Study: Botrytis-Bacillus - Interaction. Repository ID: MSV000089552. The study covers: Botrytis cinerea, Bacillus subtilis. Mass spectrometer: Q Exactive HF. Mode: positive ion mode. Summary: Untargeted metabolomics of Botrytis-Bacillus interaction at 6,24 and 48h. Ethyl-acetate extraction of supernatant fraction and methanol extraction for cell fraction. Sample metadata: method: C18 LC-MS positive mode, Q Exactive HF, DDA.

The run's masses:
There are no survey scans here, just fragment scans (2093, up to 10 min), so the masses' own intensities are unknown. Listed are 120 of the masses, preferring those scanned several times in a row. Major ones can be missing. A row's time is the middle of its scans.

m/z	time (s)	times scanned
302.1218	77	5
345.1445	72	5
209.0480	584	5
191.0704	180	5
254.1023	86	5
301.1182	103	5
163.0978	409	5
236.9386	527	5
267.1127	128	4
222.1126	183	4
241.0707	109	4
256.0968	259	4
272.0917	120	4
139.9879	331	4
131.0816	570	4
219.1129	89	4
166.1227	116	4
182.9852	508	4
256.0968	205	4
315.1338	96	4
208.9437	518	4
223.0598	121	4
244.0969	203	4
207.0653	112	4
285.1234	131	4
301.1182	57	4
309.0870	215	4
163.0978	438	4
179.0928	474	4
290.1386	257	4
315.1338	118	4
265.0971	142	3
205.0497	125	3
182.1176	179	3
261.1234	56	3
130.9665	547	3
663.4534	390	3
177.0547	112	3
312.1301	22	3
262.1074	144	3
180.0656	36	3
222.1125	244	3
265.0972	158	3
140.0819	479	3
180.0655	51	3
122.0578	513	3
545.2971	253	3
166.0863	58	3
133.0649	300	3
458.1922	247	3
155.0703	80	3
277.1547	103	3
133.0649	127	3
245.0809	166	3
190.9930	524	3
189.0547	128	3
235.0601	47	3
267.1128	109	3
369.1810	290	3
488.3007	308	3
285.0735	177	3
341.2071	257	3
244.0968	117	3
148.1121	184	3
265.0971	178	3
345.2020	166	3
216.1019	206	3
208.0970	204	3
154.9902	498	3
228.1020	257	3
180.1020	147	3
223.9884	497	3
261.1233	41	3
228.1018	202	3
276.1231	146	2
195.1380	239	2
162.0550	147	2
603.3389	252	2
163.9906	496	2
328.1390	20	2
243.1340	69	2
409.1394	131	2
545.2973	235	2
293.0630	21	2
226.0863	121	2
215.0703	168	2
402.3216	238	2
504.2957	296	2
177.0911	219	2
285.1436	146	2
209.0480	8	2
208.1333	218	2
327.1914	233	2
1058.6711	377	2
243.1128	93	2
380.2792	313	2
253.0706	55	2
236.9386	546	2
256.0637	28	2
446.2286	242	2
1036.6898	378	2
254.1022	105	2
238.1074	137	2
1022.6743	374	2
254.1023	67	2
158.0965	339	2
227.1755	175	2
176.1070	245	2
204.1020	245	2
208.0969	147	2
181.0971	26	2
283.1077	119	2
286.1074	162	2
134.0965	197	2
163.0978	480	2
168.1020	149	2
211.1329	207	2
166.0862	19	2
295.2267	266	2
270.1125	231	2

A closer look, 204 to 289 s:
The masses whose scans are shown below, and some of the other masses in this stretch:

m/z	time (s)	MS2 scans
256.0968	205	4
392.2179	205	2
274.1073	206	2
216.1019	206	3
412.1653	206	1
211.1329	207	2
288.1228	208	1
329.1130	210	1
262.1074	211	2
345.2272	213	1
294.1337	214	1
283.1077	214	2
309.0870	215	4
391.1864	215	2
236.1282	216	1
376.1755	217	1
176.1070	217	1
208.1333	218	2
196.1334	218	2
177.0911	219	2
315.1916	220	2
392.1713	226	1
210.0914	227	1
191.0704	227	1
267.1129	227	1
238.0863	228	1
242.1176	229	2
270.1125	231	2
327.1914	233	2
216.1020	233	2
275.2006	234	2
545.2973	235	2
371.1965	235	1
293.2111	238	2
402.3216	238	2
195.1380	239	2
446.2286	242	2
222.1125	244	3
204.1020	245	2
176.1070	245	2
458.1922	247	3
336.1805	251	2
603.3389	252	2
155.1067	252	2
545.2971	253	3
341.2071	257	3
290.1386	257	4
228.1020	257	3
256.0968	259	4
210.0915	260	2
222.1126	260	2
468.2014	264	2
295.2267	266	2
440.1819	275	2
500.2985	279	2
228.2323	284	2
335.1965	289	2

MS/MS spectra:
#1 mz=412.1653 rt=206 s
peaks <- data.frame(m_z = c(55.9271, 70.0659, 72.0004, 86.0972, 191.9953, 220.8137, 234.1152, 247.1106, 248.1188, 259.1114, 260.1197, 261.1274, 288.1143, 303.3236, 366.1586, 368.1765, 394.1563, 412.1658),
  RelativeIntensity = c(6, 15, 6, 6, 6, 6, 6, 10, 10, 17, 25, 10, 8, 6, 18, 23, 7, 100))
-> Mass differences fit H2O to 394.1563, CO2 to 368.1765.

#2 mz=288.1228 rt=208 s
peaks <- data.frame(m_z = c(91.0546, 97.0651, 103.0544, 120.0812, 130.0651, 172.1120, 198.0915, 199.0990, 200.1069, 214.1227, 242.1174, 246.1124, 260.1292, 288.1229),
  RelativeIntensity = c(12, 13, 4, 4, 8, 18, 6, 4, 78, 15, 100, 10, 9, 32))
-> The ion is C16H18NO4+. Likely class: Carboxylic acids and derivatives.
Annotated peaks:
91.0546 C7H7+
97.0651 C6H9O+
103.0544 C8H7+
120.0812 C8H10N+
130.0651 C9H8N+
172.1120 C12H14N+
198.0915 C13H12NO+ (C3H6O3 lost)
200.1069 C13H14NO+ (C3H4O3 lost)
214.1227 C14H16NO+ (C2H2O3 lost)
242.1174 C15H16NO2+ (CH2O2 lost)
246.1124 C14H16NO3+ (C2H2O lost)
260.1292 C15H18NO3+ (CO lost)
288.1229 C16H18NO4+ precursor

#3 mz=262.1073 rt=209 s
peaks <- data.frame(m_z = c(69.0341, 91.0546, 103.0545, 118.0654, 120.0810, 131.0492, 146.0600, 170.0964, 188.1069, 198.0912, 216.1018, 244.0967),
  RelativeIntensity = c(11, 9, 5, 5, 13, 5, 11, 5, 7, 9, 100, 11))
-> The ion is C14H16NO4+. Likely class: Carboxylic acids and derivatives.
Annotated peaks:
69.0341 C4H5O+
91.0546 C7H7+
103.0545 C8H7+
118.0654 C8H8N+
120.0810 C8H10N+
131.0492 C9H7O+
146.0600 C9H8NO+
170.0964 C12H12N+ (C2H4O4 lost)
188.1069 C12H14NO+ (C2H2O3 lost)
198.0912 C13H12NO+ (CH2O2 + H2O lost)
216.1018 C13H14NO2+ (CH2O2 lost)
244.0967 C14H14NO3+ (H2O lost)
Structure candidates for C14H15NO4 [M+H]+, most likely first:
CC1CC(=O)N(C(Cc2ccccc2)C(=O)O)C1=O 24%
not listed 76%

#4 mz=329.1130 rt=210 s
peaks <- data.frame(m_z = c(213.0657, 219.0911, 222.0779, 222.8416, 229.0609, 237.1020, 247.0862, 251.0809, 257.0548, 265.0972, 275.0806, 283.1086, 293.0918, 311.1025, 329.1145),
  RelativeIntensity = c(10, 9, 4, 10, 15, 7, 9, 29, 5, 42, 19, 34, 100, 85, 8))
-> C17H17N2O5+; most likely C17H16N2O5 as [M+H]+. No structure assigned. Likely class: Harmala alkaloids.
Annotated peaks:
213.0657 C12H9N2O2+
229.0609 C12H9N2O3+
237.1020 C15H13N2O+ (C2H4O4 lost)
265.0972 C16H13N2O2+ (CH2O2 + H2O lost)
275.0806 C14H13NO5+•
283.1086 C16H15N2O3+ (CH2O2 lost)
311.1025 C17H15N2O4+ (H2O lost)
329.1145 C17H17N2O5+ precursor
Structure candidates for C17H16N2O5 [M+H]+, most likely first:
O=C(O)c1cc2c([nH]c3ccccc32)c(C(=O)CCC(O)CO)n1 (in silico) 17%
not listed 83%

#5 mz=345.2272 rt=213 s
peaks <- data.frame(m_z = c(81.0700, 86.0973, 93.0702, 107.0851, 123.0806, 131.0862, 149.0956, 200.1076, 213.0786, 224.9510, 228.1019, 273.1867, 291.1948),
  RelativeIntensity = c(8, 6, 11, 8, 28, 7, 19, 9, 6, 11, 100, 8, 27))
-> Best ion formula, uncertain: C18H33O6+. Much of the strong signal is not assigned to this ion.

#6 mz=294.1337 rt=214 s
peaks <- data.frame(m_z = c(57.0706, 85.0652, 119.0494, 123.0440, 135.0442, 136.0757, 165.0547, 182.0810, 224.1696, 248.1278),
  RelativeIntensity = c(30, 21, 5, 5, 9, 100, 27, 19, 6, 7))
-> C15H20NO5+; most likely C15H19NO5 as [M+H]+. No structure assigned.
Annotated peaks:
57.0706 C4H9+
85.0652 C5H9O+
119.0494 C8H7O+
123.0440 C7H7O2+
135.0442 C8H7O2+
136.0757 C8H10NO+
165.0547 C9H9O3+
182.0810 C9H12NO3+

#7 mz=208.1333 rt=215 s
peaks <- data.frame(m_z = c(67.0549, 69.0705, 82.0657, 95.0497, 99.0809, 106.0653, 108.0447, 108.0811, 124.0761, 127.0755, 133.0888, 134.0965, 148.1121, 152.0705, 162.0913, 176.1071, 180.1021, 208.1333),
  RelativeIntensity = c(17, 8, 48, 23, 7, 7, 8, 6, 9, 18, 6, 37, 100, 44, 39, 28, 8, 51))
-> The ion is C12H18NO2+.
Annotated peaks:
67.0549 C5H7+
69.0705 C5H9+
82.0657 C5H8N+
95.0497 C6H7O+
99.0809 C6H11O+
106.0653 C7H8N+
108.0447 C6H6NO+
108.0811 C7H10N+
124.0761 C7H10NO+ (C5H8O lost)
127.0755 C7H11O2+ (C5H7N lost)
134.0965 C9H12N+ (C3H6O2 lost)
148.1121 C10H14N+ (C2H4O2 lost)
152.0705 C8H10NO2+ (C4H8 lost)
162.0913 C10H12NO+ (C2H6O lost)
176.1071 C11H14NO+ (CH4O lost)
180.1021 C10H14NO2+ (C2H4 lost)
208.1333 C12H18NO2+ precursor

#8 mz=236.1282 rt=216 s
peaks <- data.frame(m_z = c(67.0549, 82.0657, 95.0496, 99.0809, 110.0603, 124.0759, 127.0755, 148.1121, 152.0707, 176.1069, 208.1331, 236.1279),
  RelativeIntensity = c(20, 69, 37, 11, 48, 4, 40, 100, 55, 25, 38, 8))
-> C13H18NO3+; most likely C13H17NO3 as [M+H]+. No structure assigned.
Annotated peaks:
67.0549 C5H7+
82.0657 C5H8N+
95.0496 C6H7O+
99.0809 C6H11O+
110.0603 C6H8NO+
124.0759 C7H10NO+
127.0755 C7H11O2+
148.1121 C10H14N+ (C3H4O3 lost)
152.0707 C8H10NO2+ (C5H8O lost)
176.1069 C11H14NO+ (C2H4O2 lost)
208.1331 C12H18NO2+ (CO lost)
236.1279 C13H18NO3+ precursor

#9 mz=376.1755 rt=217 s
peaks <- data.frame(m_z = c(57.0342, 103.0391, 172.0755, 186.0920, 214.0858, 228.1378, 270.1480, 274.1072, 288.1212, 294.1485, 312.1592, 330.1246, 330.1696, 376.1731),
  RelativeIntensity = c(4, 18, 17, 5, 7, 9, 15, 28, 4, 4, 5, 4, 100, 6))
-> C20H26NO6+; most likely C20H25NO6 as [M+H]+. No structure assigned.

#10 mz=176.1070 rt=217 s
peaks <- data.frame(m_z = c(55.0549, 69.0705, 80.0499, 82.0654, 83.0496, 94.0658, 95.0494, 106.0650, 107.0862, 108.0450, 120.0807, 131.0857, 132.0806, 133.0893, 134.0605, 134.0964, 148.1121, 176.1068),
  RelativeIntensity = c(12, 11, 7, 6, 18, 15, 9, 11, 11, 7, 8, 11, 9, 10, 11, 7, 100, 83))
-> The ion is C11H14NO+.
Annotated peaks:
55.0549 C4H7+
69.0705 C5H9+
80.0499 C5H6N+ (C6H8O lost)
82.0654 C5H8N+ (C6H6O lost)
83.0496 C5H7O+ (C6H7N lost)
94.0658 C6H8N+ (C5H6O lost)
95.0494 C6H7O+ (C5H7N lost)
106.0650 C7H8N+ (C4H6O lost)
107.0862 C8H11+ (C3H3NO lost)
108.0450 C6H6NO+ (C5H8 lost)
120.0807 C8H10N+ (C3H4O lost)
131.0857 C10H11+ (CH3NO lost)
132.0806 C9H10N+ (C2H4O lost)
134.0605 C8H8NO+ (C3H6 lost)
134.0964 C9H12N+ (C2H2O lost)
148.1121 C10H14N+ (CO lost)
176.1068 C11H14NO+ precursor

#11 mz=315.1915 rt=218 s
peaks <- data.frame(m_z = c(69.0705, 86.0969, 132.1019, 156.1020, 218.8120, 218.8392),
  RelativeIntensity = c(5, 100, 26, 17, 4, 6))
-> C15H27N2O5+; most likely C15H26N2O5 as [M+H]+. No structure assigned.
Annotated peaks:
69.0705 C5H9+
86.0969 C5H12N+
132.1019 C6H14NO2+
156.1020 C8H14NO2+

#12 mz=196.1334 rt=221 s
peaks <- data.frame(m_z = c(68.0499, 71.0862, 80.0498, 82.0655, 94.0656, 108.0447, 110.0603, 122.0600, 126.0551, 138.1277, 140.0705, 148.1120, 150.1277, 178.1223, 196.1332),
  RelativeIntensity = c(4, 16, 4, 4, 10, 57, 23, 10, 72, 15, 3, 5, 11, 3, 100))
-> The ion is C11H18NO2+.
Annotated peaks:
68.0499 C4H6N+
71.0862 C5H11+
80.0498 C5H6N+
82.0655 C5H8N+
94.0656 C6H8N+
108.0447 C6H6NO+ (C5H12O lost)
110.0603 C6H8NO+ (C5H10O lost)
122.0600 C7H8NO+ (C4H10O lost)
126.0551 C6H8NO2+ (C5H10 lost)
138.1277 C9H16N+ (C2H2O2 lost)
140.0705 C7H10NO2+ (C4H8 lost)
148.1120 C10H14N+ (CH4O2 lost)
150.1277 C10H16N+ (CH2O2 lost)
178.1223 C11H16NO+ (H2O lost)
196.1332 C11H18NO2+ precursor

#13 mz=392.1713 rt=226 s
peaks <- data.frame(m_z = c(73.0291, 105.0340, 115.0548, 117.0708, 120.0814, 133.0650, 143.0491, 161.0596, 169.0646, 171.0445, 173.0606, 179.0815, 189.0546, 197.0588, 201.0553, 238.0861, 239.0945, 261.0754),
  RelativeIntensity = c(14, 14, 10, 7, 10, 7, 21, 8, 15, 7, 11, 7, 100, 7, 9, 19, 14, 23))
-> C20H26NO7+; most likely C20H25NO7 as [M+H]+. No structure assigned.
Annotated peaks:
73.0291 C3H5O2+
105.0340 C7H5O+
115.0548 C9H7+
117.0708 C9H9+
120.0814 C8H10N+
133.0650 C9H9O+
143.0491 C10H7O+
161.0596 C10H9O2+
169.0646 C12H9O+
171.0445 C11H7O2+
173.0606 C11H9O2+
189.0546 C11H9O3+
201.0553 C12H9O3+
239.0945 C15H13NO2+•

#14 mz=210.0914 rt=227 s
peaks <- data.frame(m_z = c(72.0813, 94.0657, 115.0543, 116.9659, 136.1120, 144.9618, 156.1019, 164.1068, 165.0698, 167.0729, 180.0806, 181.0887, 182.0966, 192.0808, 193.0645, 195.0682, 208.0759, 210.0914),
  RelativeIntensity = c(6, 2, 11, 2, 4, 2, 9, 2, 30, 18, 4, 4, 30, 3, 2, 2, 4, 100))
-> The ion is C14H12NO+.
Annotated peaks:
94.0657 C6H8N+
115.0543 C9H7+ (C5H5NO lost)
165.0698 C13H9+ (CH3NO lost)
167.0729 C12H9N+•
180.0806 C13H10N+ (CH2O lost)
181.0887 C13H11N+•
182.0966 C13H12N+ (CO lost)
192.0808 C14H10N+ (H2O lost)
193.0645 C14H9O+ (NH3 lost)
210.0914 C14H12NO+ precursor

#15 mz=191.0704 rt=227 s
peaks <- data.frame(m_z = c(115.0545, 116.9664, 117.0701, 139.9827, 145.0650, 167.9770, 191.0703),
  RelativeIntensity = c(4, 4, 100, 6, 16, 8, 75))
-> The ion is C11H11O3+.
Annotated peaks:
115.0545 C9H7+ (C2H4O3 lost)
117.0701 C9H9+ (C2H2O3 lost)
145.0650 C10H9O+ (CH2O2 lost)
191.0703 C11H11O3+ precursor

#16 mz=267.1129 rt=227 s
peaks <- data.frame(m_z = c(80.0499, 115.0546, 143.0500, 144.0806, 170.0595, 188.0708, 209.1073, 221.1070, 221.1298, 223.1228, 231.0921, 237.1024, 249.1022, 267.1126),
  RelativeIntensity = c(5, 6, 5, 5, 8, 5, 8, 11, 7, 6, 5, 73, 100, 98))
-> C16H15N2O2+; most likely C16H14N2O2 as [M+H]+. No structure assigned.
Annotated peaks:
80.0499 C5H6N+
115.0546 C9H7+
143.0500 C10H7O+
144.0806 C10H10N+
188.0708 C11H10NO2+ (C5H5N lost)
209.1073 C14H13N2+ (C2H2O2 lost)
221.1070 C15H13N2+ (CH2O2 lost)
223.1228 C15H15N2+ (CO2 lost)
231.0921 C16H11N2+ (2 H2O lost)
237.1024 C15H13N2O+ (CH2O lost)
249.1022 C16H13N2O+ (H2O lost)
267.1126 C16H15N2O2+ precursor

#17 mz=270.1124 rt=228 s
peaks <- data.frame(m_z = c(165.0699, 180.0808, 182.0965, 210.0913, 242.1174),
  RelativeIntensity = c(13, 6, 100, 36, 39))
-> C16H16NO3+; most likely C16H15NO3 as [M+H]+. No structure assigned.
Annotated peaks:
165.0699 C13H9+
180.0808 C13H10N+ (C3H6O3 lost)
182.0965 C13H12N+ (C3H4O3 lost)
210.0913 C14H12NO+ (C2H4O2 lost)
242.1174 C15H16NO2+ (CO lost)

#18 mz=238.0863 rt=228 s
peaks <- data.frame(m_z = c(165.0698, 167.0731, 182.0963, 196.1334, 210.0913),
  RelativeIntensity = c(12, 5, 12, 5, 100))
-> The ion is C15H12NO2+.
Annotated peaks:
165.0698 C13H9+ (C2H3NO2 lost)
182.0963 C13H12N+ (C2O2 lost)
210.0913 C14H12NO+ (CO lost)
Structure candidates, most likely first:
Amfenac, Nc1c(CC(=O)O)cccc1C(=O)c1ccccc1 as [M+H-H2O]+ 10%
3-hydroxybenzo[b][1]benzazepine-11-carbaldehyde, O=CN1c2ccccc2C=Cc2cc(O)ccc21 as [M+H]+ 4%
not listed 86%

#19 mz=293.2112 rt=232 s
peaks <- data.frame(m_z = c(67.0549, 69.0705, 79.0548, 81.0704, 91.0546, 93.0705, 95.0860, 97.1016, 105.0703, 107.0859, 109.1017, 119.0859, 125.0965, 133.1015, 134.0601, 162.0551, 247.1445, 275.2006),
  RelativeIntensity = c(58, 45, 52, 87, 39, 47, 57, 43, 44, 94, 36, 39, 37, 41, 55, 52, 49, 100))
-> The ion is C18H29O3+. Likely class: Fatty Acyls.
Annotated peaks:
67.0549 C5H7+
69.0705 C5H9+
79.0548 C6H7+
81.0704 C6H9+
91.0546 C7H7+
93.0705 C7H9+
95.0860 C7H11+
97.1016 C7H13+
105.0703 C8H9+
107.0859 C8H11+
109.1017 C8H13+
119.0859 C9H11+
125.0965 C8H13O+
133.1015 C10H13+
275.2006 C18H27O2+ (H2O lost)

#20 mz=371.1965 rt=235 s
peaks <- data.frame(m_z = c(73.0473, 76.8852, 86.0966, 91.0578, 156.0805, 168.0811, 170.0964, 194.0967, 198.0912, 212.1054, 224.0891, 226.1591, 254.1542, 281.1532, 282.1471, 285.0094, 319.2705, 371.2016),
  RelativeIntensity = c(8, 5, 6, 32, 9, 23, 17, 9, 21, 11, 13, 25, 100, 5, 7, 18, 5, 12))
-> Best ion formula, uncertain: C21H27N2O4+.
Annotated peaks:
86.0966 C5H12N+
156.0805 C11H10N+
168.0811 C12H10N+
170.0964 C12H12N+
194.0967 C14H12N+
198.0912 C13H12NO+
212.1054 C11H16O4+•
226.1591 C16H20N+
254.1542 C17H20NO+
371.2016 C21H27N2O4+ precursor

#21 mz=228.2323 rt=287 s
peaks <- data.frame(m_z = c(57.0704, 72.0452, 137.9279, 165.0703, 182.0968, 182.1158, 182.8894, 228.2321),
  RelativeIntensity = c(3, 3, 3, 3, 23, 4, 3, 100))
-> The ion is C14H30NO+. This scan alone may not settle the call.

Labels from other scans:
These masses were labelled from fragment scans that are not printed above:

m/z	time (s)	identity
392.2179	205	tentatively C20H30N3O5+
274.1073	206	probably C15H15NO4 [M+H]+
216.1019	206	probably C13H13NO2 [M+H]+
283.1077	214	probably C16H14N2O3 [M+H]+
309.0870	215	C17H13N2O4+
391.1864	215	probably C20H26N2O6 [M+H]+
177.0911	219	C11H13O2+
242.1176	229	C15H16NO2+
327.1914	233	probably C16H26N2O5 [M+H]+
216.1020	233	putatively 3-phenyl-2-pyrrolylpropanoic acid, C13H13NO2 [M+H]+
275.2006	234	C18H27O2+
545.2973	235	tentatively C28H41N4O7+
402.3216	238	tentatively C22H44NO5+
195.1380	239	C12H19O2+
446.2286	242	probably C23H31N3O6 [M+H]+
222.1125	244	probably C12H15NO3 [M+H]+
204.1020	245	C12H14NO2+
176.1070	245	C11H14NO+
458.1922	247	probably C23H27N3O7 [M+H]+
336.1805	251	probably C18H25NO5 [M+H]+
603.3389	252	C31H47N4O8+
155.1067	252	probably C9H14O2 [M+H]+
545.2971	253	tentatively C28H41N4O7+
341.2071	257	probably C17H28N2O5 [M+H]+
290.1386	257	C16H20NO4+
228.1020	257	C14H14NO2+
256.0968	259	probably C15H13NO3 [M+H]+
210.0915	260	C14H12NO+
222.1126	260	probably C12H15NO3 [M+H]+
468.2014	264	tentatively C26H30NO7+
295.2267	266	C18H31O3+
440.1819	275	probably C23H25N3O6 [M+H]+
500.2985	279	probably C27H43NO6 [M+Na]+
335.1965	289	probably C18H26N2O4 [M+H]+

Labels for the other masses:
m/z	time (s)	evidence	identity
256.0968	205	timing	probably [M+H-H2O]+ of the molecule that gives 274.1073 (C15H15NO4)
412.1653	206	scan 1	unlabelled
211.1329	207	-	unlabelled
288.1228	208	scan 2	C16H18NO4+
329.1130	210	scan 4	probably C17H16N2O5 [M+H]+
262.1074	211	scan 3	C14H16NO4+
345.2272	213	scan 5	tentatively C18H33O6+ (the spectrum may be mixed)
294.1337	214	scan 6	probably C15H19NO5 [M+H]+
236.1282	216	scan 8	probably C13H17NO3 [M+H]+
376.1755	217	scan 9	probably C20H25NO6 [M+H]+
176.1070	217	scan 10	C11H14NO+
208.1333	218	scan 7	C12H18NO2+
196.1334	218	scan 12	C11H18NO2+
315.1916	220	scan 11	probably C15H26N2O5 [M+H]+
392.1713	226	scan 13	probably C20H25NO7 [M+H]+
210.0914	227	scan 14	C14H12NO+
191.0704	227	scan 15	C11H11O3+
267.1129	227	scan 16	probably C16H14N2O2 [M+H]+
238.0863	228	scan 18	C15H12NO2+
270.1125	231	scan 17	probably C16H15NO3 [M+H]+
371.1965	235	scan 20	tentatively C21H27N2O4+
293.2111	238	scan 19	C18H29O3+
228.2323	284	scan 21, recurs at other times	probably C14H30NO+ (perhaps background, or a peak's tail)

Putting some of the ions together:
- At 206 s, 2 masses probably come from one molecule, C15H15NO4: 274.1073 [M+H]+ and 256.0968 [M+H-H2O]+.